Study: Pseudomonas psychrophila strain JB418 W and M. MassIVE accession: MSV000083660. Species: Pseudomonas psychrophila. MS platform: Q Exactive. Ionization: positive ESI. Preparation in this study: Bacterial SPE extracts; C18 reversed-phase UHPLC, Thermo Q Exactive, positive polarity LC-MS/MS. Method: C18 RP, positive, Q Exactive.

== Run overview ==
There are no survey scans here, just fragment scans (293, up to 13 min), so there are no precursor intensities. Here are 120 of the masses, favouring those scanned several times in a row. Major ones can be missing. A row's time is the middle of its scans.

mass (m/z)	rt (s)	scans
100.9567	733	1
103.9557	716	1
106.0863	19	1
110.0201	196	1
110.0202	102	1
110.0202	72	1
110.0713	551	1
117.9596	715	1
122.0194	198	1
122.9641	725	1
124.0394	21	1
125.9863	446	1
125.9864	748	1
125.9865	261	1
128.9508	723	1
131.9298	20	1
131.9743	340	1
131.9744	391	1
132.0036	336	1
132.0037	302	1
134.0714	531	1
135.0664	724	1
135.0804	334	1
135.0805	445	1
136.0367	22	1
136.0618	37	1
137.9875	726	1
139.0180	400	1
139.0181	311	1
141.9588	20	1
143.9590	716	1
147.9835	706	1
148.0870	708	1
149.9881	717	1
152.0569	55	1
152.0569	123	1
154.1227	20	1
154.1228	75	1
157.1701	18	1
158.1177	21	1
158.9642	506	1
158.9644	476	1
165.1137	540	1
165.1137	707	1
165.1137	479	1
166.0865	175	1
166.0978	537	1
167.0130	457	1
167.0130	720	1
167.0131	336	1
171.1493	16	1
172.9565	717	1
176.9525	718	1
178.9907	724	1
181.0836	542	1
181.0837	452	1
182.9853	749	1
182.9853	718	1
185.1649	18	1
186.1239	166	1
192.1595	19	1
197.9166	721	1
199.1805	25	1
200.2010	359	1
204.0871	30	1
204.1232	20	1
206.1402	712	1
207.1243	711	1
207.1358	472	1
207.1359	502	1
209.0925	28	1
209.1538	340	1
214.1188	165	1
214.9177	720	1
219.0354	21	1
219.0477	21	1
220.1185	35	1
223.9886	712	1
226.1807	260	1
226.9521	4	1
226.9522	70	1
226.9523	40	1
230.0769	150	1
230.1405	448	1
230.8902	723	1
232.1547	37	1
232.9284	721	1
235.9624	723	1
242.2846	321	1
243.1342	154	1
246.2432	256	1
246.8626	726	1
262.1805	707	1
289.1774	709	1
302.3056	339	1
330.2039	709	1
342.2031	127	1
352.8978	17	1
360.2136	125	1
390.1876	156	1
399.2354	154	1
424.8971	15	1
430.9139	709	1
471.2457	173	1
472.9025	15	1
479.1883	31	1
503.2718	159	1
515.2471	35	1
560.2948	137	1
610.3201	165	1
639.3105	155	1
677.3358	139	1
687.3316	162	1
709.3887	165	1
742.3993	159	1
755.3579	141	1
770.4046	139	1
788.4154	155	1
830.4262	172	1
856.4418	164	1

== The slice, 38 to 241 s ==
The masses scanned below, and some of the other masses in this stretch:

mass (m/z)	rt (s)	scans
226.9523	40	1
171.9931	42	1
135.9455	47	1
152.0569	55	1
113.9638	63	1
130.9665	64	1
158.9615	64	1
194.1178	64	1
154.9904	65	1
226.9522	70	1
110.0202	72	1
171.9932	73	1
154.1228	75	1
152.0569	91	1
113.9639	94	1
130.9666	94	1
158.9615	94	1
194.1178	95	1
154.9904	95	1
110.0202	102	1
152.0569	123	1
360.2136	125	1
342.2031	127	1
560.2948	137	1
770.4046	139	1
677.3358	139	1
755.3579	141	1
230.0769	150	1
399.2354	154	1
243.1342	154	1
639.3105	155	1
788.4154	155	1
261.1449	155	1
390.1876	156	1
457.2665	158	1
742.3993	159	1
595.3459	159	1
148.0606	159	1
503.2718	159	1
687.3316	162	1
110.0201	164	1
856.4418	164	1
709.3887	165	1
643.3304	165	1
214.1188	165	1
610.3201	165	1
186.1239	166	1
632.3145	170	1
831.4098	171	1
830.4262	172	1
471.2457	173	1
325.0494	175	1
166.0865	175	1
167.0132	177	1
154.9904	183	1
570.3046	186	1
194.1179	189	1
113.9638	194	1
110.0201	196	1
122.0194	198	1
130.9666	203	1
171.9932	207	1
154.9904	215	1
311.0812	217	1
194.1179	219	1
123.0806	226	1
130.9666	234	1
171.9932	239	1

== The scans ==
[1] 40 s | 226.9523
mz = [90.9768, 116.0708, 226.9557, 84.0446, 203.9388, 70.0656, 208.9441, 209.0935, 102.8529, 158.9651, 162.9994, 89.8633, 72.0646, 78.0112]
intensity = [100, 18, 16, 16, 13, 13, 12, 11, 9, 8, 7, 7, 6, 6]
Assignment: Likely salt cluster ion. This scan alone may not settle the call.

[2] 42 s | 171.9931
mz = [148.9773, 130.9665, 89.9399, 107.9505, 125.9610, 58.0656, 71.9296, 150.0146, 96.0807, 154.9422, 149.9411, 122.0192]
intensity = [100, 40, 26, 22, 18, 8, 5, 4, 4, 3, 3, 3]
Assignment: Likely inorganic or metal-containing ion.

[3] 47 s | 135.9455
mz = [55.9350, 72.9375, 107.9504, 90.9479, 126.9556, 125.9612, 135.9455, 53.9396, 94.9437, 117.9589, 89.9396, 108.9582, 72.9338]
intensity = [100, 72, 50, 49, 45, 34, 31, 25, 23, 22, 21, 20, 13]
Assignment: Likely inorganic or metal-containing ion.

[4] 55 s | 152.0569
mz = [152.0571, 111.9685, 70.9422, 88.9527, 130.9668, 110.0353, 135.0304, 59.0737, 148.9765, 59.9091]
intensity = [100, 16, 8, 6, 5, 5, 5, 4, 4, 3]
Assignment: Likely inorganic or metal-containing ion. This scan alone may not settle the call.

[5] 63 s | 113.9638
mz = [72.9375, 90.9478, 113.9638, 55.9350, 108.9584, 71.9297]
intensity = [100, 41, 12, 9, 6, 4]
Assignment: Likely inorganic or metal-containing ion.

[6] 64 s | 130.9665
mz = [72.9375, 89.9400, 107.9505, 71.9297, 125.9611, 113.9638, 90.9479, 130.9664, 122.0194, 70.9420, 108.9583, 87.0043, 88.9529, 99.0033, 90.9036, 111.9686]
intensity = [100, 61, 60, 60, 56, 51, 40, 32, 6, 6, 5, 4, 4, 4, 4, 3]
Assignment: Reads as iron adduct ion (FeC2H5NO2+).

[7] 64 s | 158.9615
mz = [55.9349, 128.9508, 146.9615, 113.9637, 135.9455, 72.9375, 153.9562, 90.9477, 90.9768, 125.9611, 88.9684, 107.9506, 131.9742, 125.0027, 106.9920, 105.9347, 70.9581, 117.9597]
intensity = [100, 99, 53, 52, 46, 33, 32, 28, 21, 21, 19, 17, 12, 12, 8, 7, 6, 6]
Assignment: Likely salt cluster ion.

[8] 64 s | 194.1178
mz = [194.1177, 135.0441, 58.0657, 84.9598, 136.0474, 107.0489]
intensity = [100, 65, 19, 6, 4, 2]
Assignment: [M]+ of C11H16NO2; best candidate, uncertain: (4-carboxyphenyl)methyl-trimethylazanium, C[N+](C)(C)Cc1ccc(C(=O)O)cc1.
Peak assignments: m/z 194.1177 precursor | m/z 135.0441 C8H7O2+ loss of C3H9N | m/z 58.0657 C3H8N+
Structure candidates for C11H16NO2 [M]+, most likely first: (4-carboxyphenyl)methyl-trimethylazanium, C[N+](C)(C)Cc1ccc(C(=O)O)cc1 (0.57) | (3-carboxyphenyl)methyl-trimethylazanium, C[N+](C)(C)Cc1cccc(C(=O)O)c1 (0.06) | not listed (0.37)

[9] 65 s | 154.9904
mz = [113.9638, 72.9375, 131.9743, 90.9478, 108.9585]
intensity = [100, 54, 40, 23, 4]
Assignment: Likely inorganic or metal-containing ion.

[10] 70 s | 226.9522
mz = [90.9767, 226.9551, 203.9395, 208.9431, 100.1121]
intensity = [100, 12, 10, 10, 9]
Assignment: Likely salt cluster ion.

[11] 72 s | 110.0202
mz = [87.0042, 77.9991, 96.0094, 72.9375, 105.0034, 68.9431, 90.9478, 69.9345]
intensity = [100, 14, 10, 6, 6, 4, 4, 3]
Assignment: Likely inorganic or metal-containing ion.

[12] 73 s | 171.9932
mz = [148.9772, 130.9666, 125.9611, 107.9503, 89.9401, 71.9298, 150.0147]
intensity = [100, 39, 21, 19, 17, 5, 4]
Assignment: Likely inorganic or metal-containing ion.

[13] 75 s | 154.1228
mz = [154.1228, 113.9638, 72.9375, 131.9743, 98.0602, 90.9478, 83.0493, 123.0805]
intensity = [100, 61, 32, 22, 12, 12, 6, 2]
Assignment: The ion is C9H16NO+. Much of the strong signal is not assigned to this ion.

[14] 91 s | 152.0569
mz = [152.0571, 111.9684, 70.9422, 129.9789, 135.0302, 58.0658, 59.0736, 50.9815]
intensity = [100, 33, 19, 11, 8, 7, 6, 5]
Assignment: The ion is C5H6N5O+. This scan alone may not settle the call.

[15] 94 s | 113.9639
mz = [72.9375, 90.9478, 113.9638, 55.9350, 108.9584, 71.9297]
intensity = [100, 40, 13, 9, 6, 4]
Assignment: Likely inorganic or metal-containing ion.

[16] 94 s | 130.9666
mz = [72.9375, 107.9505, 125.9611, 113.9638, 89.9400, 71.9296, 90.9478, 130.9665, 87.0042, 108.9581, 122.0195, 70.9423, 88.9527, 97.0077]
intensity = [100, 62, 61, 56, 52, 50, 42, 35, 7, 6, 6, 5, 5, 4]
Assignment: Likely inorganic or metal-containing ion.

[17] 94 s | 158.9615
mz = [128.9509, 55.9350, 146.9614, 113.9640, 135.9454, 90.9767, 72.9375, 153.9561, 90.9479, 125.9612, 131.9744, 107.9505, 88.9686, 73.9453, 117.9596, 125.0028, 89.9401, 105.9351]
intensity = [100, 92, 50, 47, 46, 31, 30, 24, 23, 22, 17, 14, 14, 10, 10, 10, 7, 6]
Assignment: Likely salt cluster ion.

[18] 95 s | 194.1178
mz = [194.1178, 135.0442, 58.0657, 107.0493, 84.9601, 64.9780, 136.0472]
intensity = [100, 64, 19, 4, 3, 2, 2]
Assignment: [M]+ of C11H16NO2; best candidate, uncertain: (4-carboxyphenyl)methyl-trimethylazanium, C[N+](C)(C)Cc1ccc(C(=O)O)cc1.
Peak assignments: m/z 194.1178 precursor | m/z 135.0442 C8H7O2+ loss of C3H9N | m/z 107.0493 C7H7O+ loss of C4H9NO | m/z 58.0657 C3H8N+
Structure candidates for C11H16NO2 [M]+, most likely first: (4-carboxyphenyl)methyl-trimethylazanium, C[N+](C)(C)Cc1ccc(C(=O)O)cc1 (0.57) | (3-carboxyphenyl)methyl-trimethylazanium, C[N+](C)(C)Cc1cccc(C(=O)O)c1 (0.06) | not listed (0.37)

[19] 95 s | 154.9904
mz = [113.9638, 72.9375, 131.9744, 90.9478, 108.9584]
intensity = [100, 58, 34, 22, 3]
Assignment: Likely inorganic or metal-containing ion.

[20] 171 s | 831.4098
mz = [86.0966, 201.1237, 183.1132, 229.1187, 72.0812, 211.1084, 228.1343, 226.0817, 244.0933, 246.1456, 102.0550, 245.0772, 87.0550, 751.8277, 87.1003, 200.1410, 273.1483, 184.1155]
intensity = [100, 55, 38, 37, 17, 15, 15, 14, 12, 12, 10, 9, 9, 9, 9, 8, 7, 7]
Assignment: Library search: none. No confident formula.

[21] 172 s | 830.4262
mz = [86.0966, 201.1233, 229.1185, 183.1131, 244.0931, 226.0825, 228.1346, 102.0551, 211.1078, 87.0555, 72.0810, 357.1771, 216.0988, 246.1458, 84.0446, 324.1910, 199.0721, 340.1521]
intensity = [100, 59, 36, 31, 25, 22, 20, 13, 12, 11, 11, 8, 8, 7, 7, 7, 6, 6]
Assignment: Ion C35H60N9O14+, likely [M+H]+ of C35H59N9O14; structure open.
Peak assignments: m/z 340.1521 C16H18N7O2+ | m/z 244.0931 C9H14N3O5+ | m/z 229.1185 C10H17N2O4+ | m/z 228.1346 C10H18N3O3+ | m/z 226.0825 C9H12N3O4+ | m/z 211.1078 C10H15N2O3+ | m/z 201.1233 C9H17N2O3+ | m/z 183.1131 C9H15N2O2+ | m/z 102.0551 C4H8NO2+ | m/z 87.0555 C3H7N2O+ | m/z 86.0966 C5H12N+ | m/z 84.0446 C4H6NO+ | m/z 72.0810 C4H10N+

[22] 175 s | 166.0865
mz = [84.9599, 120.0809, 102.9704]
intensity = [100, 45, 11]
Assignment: The ion is C9H12NO2+. Much of the strong signal is not assigned to this ion.

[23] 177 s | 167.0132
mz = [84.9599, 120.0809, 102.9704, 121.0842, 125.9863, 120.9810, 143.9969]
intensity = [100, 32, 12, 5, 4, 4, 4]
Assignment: Reads as calcium adduct ion (CaC5H7N2O2+).

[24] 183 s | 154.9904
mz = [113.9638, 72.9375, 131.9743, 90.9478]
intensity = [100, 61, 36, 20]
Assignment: Likely inorganic or metal-containing ion.

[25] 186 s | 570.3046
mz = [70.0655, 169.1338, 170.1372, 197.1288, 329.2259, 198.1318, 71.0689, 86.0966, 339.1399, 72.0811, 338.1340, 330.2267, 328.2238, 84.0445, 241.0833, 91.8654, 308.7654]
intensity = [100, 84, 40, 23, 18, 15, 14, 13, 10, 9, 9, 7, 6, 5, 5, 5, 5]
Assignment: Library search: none. No confident formula.

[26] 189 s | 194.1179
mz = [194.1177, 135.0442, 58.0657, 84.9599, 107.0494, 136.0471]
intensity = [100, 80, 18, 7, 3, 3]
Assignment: [M]+ of C11H16NO2; best candidate, uncertain: (4-carboxyphenyl)methyl-trimethylazanium, C[N+](C)(C)Cc1ccc(C(=O)O)cc1.
Peak assignments: m/z 194.1177 precursor | m/z 135.0442 C8H7O2+ loss of C3H9N | m/z 58.0657 C3H8N+
Structure candidates for C11H16NO2 [M]+, most likely first: (4-carboxyphenyl)methyl-trimethylazanium, C[N+](C)(C)Cc1ccc(C(=O)O)cc1 (0.57) | (3-carboxyphenyl)methyl-trimethylazanium, C[N+](C)(C)Cc1cccc(C(=O)O)c1 (0.06) | not listed (0.37)

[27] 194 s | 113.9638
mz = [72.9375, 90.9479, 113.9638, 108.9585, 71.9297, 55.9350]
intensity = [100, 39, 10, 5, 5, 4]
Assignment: Likely inorganic or metal-containing ion.

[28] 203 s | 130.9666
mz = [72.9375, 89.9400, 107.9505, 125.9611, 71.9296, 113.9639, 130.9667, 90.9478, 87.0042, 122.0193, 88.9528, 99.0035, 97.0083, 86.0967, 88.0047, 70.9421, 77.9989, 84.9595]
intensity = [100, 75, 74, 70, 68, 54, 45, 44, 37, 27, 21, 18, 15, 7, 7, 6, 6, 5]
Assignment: Reads as iron adduct ion (FeC2H5NO2+).

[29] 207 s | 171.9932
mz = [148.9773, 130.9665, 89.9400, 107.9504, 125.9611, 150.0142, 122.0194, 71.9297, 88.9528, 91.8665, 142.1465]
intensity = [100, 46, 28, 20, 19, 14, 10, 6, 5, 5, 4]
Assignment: Likely inorganic or metal-containing ion.

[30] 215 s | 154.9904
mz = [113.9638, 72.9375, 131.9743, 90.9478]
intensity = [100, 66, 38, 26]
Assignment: Likely inorganic or metal-containing ion.

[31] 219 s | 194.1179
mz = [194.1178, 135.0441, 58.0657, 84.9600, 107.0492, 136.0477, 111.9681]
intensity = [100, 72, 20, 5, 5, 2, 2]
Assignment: [M]+ of C11H16NO2; best candidate, uncertain: (4-carboxyphenyl)methyl-trimethylazanium, C[N+](C)(C)Cc1ccc(C(=O)O)cc1.
Peak assignments: m/z 194.1178 precursor | m/z 135.0441 C8H7O2+ loss of C3H9N | m/z 107.0492 C7H7O+ loss of C4H9NO | m/z 58.0657 C3H8N+
Structure candidates for C11H16NO2 [M]+, most likely first: (4-carboxyphenyl)methyl-trimethylazanium, C[N+](C)(C)Cc1ccc(C(=O)O)cc1 (0.58) | (3-carboxyphenyl)methyl-trimethylazanium, C[N+](C)(C)Cc1cccc(C(=O)O)c1 (0.06) | not listed (0.36)

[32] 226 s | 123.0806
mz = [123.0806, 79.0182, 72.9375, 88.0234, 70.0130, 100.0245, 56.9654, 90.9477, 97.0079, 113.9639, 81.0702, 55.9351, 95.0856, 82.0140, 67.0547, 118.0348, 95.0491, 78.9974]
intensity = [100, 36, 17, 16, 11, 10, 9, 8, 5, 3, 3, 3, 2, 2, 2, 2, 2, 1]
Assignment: Ion C8H11O+, likely [M+H]+ of C8H10O; structure open.

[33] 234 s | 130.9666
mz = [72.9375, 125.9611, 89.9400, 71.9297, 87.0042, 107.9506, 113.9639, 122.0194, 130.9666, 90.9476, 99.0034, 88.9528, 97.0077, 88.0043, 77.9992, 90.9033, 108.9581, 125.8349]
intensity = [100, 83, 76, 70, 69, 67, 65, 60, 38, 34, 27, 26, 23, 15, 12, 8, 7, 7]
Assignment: Reads as iron adduct ion (FeC2H5NO2+).

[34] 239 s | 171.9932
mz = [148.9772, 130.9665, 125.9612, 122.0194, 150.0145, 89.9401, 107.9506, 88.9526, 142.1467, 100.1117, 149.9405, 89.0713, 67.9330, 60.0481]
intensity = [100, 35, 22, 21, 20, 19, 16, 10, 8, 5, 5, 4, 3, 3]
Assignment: Likely inorganic or metal-containing ion.

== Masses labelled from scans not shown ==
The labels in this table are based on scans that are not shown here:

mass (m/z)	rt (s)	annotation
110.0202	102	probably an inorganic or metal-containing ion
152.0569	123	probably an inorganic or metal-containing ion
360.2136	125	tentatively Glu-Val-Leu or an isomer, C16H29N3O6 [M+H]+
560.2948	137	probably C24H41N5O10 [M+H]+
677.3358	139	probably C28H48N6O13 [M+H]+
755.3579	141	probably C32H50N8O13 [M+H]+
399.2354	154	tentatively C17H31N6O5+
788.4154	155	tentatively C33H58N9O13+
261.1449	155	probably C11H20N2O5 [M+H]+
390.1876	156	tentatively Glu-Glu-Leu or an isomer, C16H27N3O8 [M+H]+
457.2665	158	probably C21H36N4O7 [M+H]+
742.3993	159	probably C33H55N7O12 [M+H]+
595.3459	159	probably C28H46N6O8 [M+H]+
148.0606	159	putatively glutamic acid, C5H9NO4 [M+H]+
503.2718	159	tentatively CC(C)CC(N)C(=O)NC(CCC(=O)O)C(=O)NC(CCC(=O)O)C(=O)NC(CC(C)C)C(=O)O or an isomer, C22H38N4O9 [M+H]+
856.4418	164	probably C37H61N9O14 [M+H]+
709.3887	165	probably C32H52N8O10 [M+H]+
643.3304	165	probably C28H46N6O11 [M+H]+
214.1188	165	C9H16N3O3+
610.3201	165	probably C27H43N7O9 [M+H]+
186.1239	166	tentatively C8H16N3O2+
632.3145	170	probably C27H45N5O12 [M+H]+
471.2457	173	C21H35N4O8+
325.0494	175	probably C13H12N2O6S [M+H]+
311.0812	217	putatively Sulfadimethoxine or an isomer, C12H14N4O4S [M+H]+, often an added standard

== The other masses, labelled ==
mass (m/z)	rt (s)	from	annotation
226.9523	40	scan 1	probably a salt cluster ion
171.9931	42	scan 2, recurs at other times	probably an inorganic or metal-containing ion (perhaps background, or a peak's tail)
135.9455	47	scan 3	probably an inorganic or metal-containing ion
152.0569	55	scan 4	probably an inorganic or metal-containing ion
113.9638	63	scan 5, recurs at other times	probably an inorganic or metal-containing ion (perhaps background, or a peak's tail)
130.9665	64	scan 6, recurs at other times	probably an iron adduct ion (perhaps background, or a peak's tail)
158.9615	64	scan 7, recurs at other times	probably a salt cluster ion (perhaps background, or a peak's tail)
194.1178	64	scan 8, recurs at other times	tentatively (4-carboxyphenyl)methyl-trimethylazanium, C11H16NO2 [M]+, usually a lab contaminant (perhaps background, or a peak's tail)
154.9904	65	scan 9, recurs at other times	probably an inorganic or metal-containing ion (perhaps background, or a peak's tail)
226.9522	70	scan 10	probably a salt cluster ion
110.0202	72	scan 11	probably an inorganic or metal-containing ion
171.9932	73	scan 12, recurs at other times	probably an inorganic or metal-containing ion (perhaps background, or a peak's tail)
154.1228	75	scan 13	probably C9H16NO+ (the spectrum may be mixed)
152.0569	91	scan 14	probably C5H6N5O+
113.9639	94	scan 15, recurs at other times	probably an inorganic or metal-containing ion (perhaps background, or a peak's tail)
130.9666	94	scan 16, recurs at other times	probably an inorganic or metal-containing ion (perhaps background, or a peak's tail)
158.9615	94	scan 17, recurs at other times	probably a salt cluster ion (perhaps background, or a peak's tail)
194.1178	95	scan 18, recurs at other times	tentatively (4-carboxyphenyl)methyl-trimethylazanium, C11H16NO2 [M]+, usually a lab contaminant (perhaps background, or a peak's tail)
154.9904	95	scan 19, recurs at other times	probably an inorganic or metal-containing ion (perhaps background, or a peak's tail)
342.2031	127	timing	probably [M+H-H2O]+ of the molecule that gives 360.2136 (tentatively Glu-Val-Leu or an isomer)
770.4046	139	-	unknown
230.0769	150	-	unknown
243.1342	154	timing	probably [M+H-H2O]+ of the molecule that gives 261.1449 (C11H20N2O5)
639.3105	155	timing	probably [M+2Na-H]+ of the molecule that gives 595.3459 (C28H46N6O8)
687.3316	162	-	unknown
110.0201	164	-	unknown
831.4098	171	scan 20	unknown
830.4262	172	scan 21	probably C35H59N9O14 [M+H]+
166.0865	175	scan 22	probably C9H12NO2+ (the spectrum may be mixed)
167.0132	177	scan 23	probably a calcium adduct ion
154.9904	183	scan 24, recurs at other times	probably an inorganic or metal-containing ion (perhaps background, or a peak's tail)
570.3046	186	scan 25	unknown
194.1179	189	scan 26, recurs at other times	tentatively (4-carboxyphenyl)methyl-trimethylazanium, C11H16NO2 [M]+, usually a lab contaminant (perhaps background, or a peak's tail)
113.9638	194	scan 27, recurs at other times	probably an inorganic or metal-containing ion (perhaps background, or a peak's tail)
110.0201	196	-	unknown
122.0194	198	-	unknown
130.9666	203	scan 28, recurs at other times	probably an iron adduct ion (perhaps background, or a peak's tail)
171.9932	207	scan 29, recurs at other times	probably an inorganic or metal-containing ion (perhaps background, or a peak's tail)
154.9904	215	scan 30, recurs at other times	probably an inorganic or metal-containing ion (perhaps background, or a peak's tail)
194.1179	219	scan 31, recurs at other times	tentatively (4-carboxyphenyl)methyl-trimethylazanium, C11H16NO2 [M]+, usually a lab contaminant (perhaps background, or a peak's tail)
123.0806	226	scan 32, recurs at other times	probably C8H10O [M+H]+ (perhaps background, or a peak's tail)
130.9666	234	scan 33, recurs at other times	probably an iron adduct ion (perhaps background, or a peak's tail)
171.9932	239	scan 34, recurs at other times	probably an inorganic or metal-containing ion (perhaps background, or a peak's tail)

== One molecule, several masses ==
- At 125 s, 2 masses probably come from one molecule, tentatively Glu-Val-Leu or an isomer (C16H29N3O6): 360.2136 [M+H]+ and 342.2031 [M+H-H2O]+.
- At 155 s, 2 masses probably come from one molecule, C11H20N2O5: 261.1449 [M+H]+ and 243.1342 [M+H-H2O]+.
- At 159 s, 2 masses probably come from one molecule, C28H46N6O8: 595.3459 [M+H]+ and 639.3105 [M+2Na-H]+.